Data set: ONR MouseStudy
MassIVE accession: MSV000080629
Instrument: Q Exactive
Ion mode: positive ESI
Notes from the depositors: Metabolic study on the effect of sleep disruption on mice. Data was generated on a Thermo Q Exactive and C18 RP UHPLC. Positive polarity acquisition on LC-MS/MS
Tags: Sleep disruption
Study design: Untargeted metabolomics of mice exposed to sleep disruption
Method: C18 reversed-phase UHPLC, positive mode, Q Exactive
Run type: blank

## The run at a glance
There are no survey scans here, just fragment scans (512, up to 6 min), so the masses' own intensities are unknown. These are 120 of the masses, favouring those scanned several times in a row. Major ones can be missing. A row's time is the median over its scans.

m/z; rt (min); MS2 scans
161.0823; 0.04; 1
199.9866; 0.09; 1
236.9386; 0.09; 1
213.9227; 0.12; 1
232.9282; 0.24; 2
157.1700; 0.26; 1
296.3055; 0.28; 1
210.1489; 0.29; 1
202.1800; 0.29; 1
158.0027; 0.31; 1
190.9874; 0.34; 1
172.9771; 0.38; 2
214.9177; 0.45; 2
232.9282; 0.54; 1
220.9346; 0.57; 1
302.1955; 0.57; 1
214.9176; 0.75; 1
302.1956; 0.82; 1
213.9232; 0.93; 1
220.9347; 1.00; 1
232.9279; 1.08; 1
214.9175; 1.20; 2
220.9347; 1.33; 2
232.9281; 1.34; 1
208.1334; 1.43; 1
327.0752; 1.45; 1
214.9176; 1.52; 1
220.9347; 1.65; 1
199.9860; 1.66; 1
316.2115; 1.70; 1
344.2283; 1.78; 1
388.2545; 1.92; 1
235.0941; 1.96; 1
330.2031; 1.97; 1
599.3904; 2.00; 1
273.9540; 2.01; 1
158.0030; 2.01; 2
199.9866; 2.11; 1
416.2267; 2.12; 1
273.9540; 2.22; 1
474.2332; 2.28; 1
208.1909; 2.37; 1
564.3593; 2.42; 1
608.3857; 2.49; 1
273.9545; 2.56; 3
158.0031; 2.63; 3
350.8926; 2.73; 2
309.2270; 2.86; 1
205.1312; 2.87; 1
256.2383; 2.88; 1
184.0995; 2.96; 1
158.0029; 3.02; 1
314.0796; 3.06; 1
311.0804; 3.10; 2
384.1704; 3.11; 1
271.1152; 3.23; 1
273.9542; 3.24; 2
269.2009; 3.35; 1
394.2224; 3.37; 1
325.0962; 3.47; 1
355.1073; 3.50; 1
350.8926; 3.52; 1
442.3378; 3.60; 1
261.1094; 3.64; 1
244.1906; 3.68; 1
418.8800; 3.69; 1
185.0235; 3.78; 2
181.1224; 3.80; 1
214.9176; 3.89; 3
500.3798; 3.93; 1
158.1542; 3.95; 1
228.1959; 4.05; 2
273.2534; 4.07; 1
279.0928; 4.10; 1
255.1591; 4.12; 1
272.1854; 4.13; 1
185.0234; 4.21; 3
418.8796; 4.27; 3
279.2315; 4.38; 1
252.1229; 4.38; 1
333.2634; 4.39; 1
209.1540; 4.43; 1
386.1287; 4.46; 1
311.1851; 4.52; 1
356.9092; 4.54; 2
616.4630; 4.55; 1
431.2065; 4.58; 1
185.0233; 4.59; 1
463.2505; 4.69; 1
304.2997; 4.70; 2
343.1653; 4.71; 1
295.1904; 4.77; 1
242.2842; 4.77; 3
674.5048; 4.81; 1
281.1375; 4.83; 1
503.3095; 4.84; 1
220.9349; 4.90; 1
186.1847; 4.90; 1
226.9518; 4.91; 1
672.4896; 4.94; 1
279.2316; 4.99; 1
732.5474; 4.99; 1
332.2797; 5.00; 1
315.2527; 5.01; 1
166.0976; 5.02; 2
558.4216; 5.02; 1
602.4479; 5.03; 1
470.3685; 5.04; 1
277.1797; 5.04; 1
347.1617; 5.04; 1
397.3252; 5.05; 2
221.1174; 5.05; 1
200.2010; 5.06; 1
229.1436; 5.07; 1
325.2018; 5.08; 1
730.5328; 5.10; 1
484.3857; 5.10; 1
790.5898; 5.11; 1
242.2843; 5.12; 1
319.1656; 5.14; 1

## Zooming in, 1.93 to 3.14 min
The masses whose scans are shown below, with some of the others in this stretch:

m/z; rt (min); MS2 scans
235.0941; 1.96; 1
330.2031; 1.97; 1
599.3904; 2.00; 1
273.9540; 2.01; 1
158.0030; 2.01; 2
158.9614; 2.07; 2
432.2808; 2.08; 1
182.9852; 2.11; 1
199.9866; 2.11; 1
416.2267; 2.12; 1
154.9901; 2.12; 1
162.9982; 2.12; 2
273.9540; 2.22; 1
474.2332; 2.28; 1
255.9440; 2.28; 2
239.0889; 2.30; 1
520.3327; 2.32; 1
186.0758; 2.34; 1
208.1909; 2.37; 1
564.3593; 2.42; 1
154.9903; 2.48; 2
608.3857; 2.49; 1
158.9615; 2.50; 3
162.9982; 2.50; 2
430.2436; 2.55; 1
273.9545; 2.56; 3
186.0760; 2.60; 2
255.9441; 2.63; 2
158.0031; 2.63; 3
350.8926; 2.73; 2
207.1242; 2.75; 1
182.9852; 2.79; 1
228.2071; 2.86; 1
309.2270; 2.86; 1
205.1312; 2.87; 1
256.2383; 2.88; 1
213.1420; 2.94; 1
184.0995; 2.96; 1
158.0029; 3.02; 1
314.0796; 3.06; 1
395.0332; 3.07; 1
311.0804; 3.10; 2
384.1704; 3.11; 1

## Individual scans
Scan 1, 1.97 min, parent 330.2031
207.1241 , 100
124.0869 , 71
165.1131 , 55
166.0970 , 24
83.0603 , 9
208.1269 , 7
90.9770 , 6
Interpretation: Not annotated.

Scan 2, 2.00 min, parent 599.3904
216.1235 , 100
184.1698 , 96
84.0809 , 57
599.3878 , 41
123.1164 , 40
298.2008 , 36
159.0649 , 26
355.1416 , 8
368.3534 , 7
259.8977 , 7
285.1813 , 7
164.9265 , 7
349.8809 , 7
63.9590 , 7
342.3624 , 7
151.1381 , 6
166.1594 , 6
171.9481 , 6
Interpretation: Formula candidates: C31H55N2O9+, score 0.38.

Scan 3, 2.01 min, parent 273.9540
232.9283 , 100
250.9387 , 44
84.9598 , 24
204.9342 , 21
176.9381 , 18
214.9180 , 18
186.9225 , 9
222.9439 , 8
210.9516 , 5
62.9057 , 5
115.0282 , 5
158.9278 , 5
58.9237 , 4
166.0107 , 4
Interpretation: Reads as inorganic or metal-containing ion. Confidence 0.80.

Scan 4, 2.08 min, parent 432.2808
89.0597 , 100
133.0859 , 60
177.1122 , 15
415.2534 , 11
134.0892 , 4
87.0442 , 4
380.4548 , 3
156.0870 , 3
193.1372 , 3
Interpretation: Mass differences fit NH3 to 415.2534. Peaks explained: 415.2534 C18H39O10+, 177.1122 C8H17O4+, 133.0859 C6H13O3+, 89.0597 C4H9O2+. [M+NH4]+ of C18H38O10, probably Nonaethylene glycol, OCCOCCOCCOCCOCCOCCOCCOCCOCCO. Confidence 0.87. Class: Organooxygen compounds.
Chance of each structure for C18H38O10 [M+NH4]+: Nonaethylene glycol, OCCOCCOCCOCCOCCOCCOCCOCCOCCO 0.87; none of these 0.13

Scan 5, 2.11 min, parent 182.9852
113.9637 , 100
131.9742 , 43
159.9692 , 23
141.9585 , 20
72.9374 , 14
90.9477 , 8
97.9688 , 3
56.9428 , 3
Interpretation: Reads as inorganic or metal-containing ion. Confidence 0.80.

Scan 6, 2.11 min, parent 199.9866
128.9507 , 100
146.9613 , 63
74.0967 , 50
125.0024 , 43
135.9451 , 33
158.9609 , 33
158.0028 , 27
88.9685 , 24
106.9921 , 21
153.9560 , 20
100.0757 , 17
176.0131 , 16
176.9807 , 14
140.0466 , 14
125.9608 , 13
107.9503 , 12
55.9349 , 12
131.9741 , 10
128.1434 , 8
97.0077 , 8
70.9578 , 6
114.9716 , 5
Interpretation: Reads as inorganic or metal-containing ion. Confidence 0.80.

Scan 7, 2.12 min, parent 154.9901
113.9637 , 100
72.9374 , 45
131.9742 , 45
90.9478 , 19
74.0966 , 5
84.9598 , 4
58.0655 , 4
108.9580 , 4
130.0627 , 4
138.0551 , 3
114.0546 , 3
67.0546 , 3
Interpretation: Reads as inorganic or metal-containing ion. Confidence 0.80.

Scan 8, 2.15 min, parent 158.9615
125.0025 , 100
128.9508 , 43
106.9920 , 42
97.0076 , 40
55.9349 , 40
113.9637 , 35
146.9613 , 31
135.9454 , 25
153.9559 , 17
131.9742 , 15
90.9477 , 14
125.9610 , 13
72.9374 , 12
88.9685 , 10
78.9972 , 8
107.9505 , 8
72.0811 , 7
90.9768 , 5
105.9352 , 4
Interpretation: Reads as salt cluster ion. Confidence 0.80.

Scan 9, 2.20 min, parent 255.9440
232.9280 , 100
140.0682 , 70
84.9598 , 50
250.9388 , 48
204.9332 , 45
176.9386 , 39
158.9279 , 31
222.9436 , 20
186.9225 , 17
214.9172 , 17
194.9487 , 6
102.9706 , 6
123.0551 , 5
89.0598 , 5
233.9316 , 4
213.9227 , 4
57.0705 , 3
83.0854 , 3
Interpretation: Reads as inorganic or metal-containing ion. Confidence 0.80.

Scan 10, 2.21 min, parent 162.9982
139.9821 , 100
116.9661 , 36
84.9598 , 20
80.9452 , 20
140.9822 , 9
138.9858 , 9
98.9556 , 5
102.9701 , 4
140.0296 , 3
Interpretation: Reads as inorganic or metal-containing ion. Confidence 0.80.

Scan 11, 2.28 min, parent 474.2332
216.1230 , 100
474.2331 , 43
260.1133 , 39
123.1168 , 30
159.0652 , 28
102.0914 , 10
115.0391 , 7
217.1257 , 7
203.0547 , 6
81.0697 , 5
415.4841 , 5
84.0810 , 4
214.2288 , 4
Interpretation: Assigned ions: 260.1133 C11H18NO6+, 216.1230 C10H18NO4+, 123.1168 C9H15+. Best ion formula, uncertain: C22H36NO10+. Confidence 0.70.

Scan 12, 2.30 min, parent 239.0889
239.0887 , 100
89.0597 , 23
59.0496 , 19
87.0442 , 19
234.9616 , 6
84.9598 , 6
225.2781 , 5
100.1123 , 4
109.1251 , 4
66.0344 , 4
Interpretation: Assigned product ions: 89.0597 C4H9O2+, 87.0442 C4H7O2+, 59.0496 C3H7O+. Best ion formula, uncertain: C10H16NaO5+. Confidence 0.51.
Chance of each structure for C10H16O5 [M+Na]+: ethyl 2-acetyloxy-2-ethyl-3-oxobutanoate, CCOC(=O)C(CC)(OC(C)=O)C(C)=O 0.12; none of these 0.88

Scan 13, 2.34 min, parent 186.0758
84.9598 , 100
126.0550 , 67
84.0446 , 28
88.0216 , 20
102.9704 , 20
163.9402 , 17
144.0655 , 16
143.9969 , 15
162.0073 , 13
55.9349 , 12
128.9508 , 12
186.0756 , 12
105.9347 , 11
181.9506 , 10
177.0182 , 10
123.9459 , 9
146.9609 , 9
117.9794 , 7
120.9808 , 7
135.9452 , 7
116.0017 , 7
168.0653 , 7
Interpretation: Mass differences fit C2H2O to 144.0655, C2H4O2 to 126.0550. Best ion formula, uncertain: C8H12NO4+. Possibly formed in the source. Some main peaks are unassigned, so the spectrum may be mixed.

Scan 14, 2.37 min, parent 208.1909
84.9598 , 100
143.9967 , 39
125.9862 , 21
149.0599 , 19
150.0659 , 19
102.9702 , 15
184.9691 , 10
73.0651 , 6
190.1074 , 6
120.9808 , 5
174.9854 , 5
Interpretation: Best ion formula, uncertain: C10H26NO3+. This spectrum alone may not be enough to confirm it. Some main peaks are unassigned, so the spectrum may be mixed.

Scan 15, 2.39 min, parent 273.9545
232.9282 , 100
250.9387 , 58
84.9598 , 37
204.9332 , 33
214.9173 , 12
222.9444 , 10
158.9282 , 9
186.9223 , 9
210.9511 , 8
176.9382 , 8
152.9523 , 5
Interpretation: Reads as inorganic or metal-containing ion. Confidence 0.80.

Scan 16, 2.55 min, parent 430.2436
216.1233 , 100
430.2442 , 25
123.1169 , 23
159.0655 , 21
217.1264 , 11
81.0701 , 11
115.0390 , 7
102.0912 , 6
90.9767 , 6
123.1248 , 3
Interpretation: Fragment formulas: 216.1233 C10H18NO4+, 159.0655 C7H11O4+, 123.1169 C9H15+. [M+H]+ of C21H35NO8, probably COC(=O)CCC(=O)OCCN1C(C)(C)CC(OC(=O)CCC(=O)OC)CC1(C)C. Confidence 0.77. Class: Carboxylic acids and derivatives.
Chance of each structure for C21H35NO8 [M+H]+: COC(=O)CCC(=O)OCCN1C(C)(C)CC(OC(=O)CCC(=O)OC)CC1(C)C 0.77; none of these 0.23

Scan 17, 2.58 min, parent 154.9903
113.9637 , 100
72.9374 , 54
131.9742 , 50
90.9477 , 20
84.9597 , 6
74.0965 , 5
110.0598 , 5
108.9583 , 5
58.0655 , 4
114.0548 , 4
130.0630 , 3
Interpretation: Reads as inorganic or metal-containing ion. Confidence 0.80.

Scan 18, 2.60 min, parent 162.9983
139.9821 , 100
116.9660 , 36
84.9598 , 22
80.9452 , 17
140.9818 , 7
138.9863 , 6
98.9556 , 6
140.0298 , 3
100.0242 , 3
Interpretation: Reads as inorganic or metal-containing ion. Confidence 0.80.

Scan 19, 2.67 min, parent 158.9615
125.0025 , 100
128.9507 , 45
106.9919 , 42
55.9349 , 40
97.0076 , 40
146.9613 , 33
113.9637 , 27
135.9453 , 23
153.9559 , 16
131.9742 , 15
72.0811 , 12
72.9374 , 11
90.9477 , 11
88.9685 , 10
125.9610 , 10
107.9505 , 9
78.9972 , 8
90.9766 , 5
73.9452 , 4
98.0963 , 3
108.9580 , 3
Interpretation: Reads as salt cluster ion. Confidence 0.80.

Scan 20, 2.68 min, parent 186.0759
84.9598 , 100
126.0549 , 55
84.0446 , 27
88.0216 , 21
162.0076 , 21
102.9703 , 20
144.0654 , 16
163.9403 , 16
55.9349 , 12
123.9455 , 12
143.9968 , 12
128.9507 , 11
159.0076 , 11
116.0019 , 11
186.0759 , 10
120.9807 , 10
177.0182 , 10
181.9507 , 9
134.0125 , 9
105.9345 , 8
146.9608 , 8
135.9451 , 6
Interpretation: Mass differences fit C2H2O to 144.0654, C2H4O2 to 126.0549. Best ion formula, uncertain: C8H12NO4+. This spectrum alone may not be enough to confirm it. Some main peaks are unassigned, so the spectrum may be mixed.

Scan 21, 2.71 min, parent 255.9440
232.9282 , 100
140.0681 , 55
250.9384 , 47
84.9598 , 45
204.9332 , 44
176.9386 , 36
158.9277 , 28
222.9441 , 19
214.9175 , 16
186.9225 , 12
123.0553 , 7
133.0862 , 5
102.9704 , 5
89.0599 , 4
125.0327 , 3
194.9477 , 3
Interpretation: Reads as inorganic or metal-containing ion. Confidence 0.80.

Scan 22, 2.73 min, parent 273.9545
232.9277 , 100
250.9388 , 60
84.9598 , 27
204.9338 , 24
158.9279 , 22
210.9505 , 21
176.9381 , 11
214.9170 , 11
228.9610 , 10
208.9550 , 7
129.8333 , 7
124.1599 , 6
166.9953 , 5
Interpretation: Reads as inorganic or metal-containing ion. Confidence 0.80.

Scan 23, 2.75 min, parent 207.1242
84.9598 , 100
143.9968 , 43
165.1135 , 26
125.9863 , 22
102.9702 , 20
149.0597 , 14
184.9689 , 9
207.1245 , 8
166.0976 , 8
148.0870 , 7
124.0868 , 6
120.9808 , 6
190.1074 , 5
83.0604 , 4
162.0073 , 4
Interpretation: Mass differences fit C2H2O to 165.1135. Ion formula C10H15N4O+; adduct and structure open. This scan alone may not settle the call. Some main peaks are unassigned, so the spectrum may be mixed.

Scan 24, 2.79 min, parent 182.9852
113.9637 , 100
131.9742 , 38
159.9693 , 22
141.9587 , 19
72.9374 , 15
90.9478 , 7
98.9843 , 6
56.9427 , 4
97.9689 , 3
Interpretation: Reads as inorganic or metal-containing ion. Confidence 0.80.

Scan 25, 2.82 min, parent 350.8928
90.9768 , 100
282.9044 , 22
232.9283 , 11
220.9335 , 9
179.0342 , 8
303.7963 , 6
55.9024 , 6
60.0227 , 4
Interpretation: Reads as inorganic or metal-containing ion. Confidence 0.80.

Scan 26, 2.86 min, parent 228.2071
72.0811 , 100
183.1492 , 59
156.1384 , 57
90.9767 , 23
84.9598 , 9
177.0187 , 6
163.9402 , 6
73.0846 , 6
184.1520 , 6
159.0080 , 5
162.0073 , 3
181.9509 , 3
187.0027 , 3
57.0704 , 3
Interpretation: Mass differences fit C2H7N to 183.1492. Fragments: 183.1492 C10H19N2O+, 156.1384 C9H18NO+, 72.0811 C4H10N+. Best ion formula, uncertain: C12H26N3O+. Confidence 0.58.

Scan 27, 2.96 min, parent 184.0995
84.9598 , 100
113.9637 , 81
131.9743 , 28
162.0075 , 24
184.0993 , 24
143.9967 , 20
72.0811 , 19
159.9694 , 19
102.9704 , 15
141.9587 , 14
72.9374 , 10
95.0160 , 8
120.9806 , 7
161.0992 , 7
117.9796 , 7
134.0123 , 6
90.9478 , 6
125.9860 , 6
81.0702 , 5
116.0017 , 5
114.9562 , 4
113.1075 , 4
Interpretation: Not annotated.

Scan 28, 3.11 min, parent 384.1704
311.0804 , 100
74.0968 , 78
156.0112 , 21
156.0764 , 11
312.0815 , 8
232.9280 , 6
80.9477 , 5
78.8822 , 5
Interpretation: Unknown.

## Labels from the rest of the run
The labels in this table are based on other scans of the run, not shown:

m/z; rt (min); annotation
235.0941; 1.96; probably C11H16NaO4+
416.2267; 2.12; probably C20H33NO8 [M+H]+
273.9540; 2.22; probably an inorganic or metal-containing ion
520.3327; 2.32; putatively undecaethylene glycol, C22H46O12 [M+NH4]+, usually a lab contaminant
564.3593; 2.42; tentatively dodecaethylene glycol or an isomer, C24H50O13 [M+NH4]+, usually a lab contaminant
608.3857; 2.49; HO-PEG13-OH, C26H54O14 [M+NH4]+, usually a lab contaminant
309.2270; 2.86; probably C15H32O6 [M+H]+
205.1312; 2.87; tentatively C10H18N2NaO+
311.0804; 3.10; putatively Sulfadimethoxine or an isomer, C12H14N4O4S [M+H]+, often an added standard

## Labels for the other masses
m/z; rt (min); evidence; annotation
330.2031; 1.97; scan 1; unassigned
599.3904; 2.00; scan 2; unassigned
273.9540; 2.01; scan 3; probably an inorganic or metal-containing ion
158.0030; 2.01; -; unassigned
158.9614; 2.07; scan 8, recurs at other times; probably a salt cluster ion (perhaps background, or a peak's tail)
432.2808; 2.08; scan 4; likely Nonaethylene glycol, C18H38O10 [M+NH4]+, usually a lab contaminant
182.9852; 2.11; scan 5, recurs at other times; probably an inorganic or metal-containing ion (perhaps background, or a peak's tail)
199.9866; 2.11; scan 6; probably an inorganic or metal-containing ion
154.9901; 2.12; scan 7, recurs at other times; probably an inorganic or metal-containing ion (perhaps background, or a peak's tail)
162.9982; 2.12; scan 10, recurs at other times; probably an inorganic or metal-containing ion (perhaps background, or a peak's tail)
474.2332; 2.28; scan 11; tentatively C22H36NO10+
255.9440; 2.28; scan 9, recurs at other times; probably an inorganic or metal-containing ion (perhaps background, or a peak's tail)
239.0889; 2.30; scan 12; tentatively C10H16NaO5+
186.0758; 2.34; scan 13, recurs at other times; tentatively C8H12NO4+ (the spectrum may be mixed) (perhaps background, or a peak's tail)
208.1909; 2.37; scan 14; tentatively C10H26NO3+ (the spectrum may be mixed)
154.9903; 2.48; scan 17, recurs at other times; probably an inorganic or metal-containing ion (perhaps background, or a peak's tail)
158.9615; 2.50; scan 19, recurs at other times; probably a salt cluster ion (perhaps background, or a peak's tail)
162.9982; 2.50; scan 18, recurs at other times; probably an inorganic or metal-containing ion (perhaps background, or a peak's tail)
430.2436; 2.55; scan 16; likely COC(=O)CCC(=O)OCCN1C(C)(C)CC(OC(=O)CCC(=O)OC)CC1(C)C, C21H35NO8 [M+H]+, usually a lab contaminant
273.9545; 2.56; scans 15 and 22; probably an inorganic or metal-containing ion
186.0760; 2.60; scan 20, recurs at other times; tentatively C8H12NO4+ (the spectrum may be mixed) (perhaps background, or a peak's tail)
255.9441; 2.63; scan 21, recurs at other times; probably an inorganic or metal-containing ion (perhaps background, or a peak's tail)
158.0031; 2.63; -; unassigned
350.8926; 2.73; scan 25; probably an inorganic or metal-containing ion
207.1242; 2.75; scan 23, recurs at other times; probably C10H15N4O+ (the spectrum may be mixed) (perhaps background, or a peak's tail)
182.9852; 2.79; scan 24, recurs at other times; probably an inorganic or metal-containing ion (perhaps background, or a peak's tail)
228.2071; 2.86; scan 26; tentatively C12H26N3O+
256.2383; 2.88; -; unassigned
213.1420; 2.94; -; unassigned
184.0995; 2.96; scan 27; unassigned
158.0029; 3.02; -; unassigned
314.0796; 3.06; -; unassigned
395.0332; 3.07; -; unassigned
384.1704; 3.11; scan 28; unassigned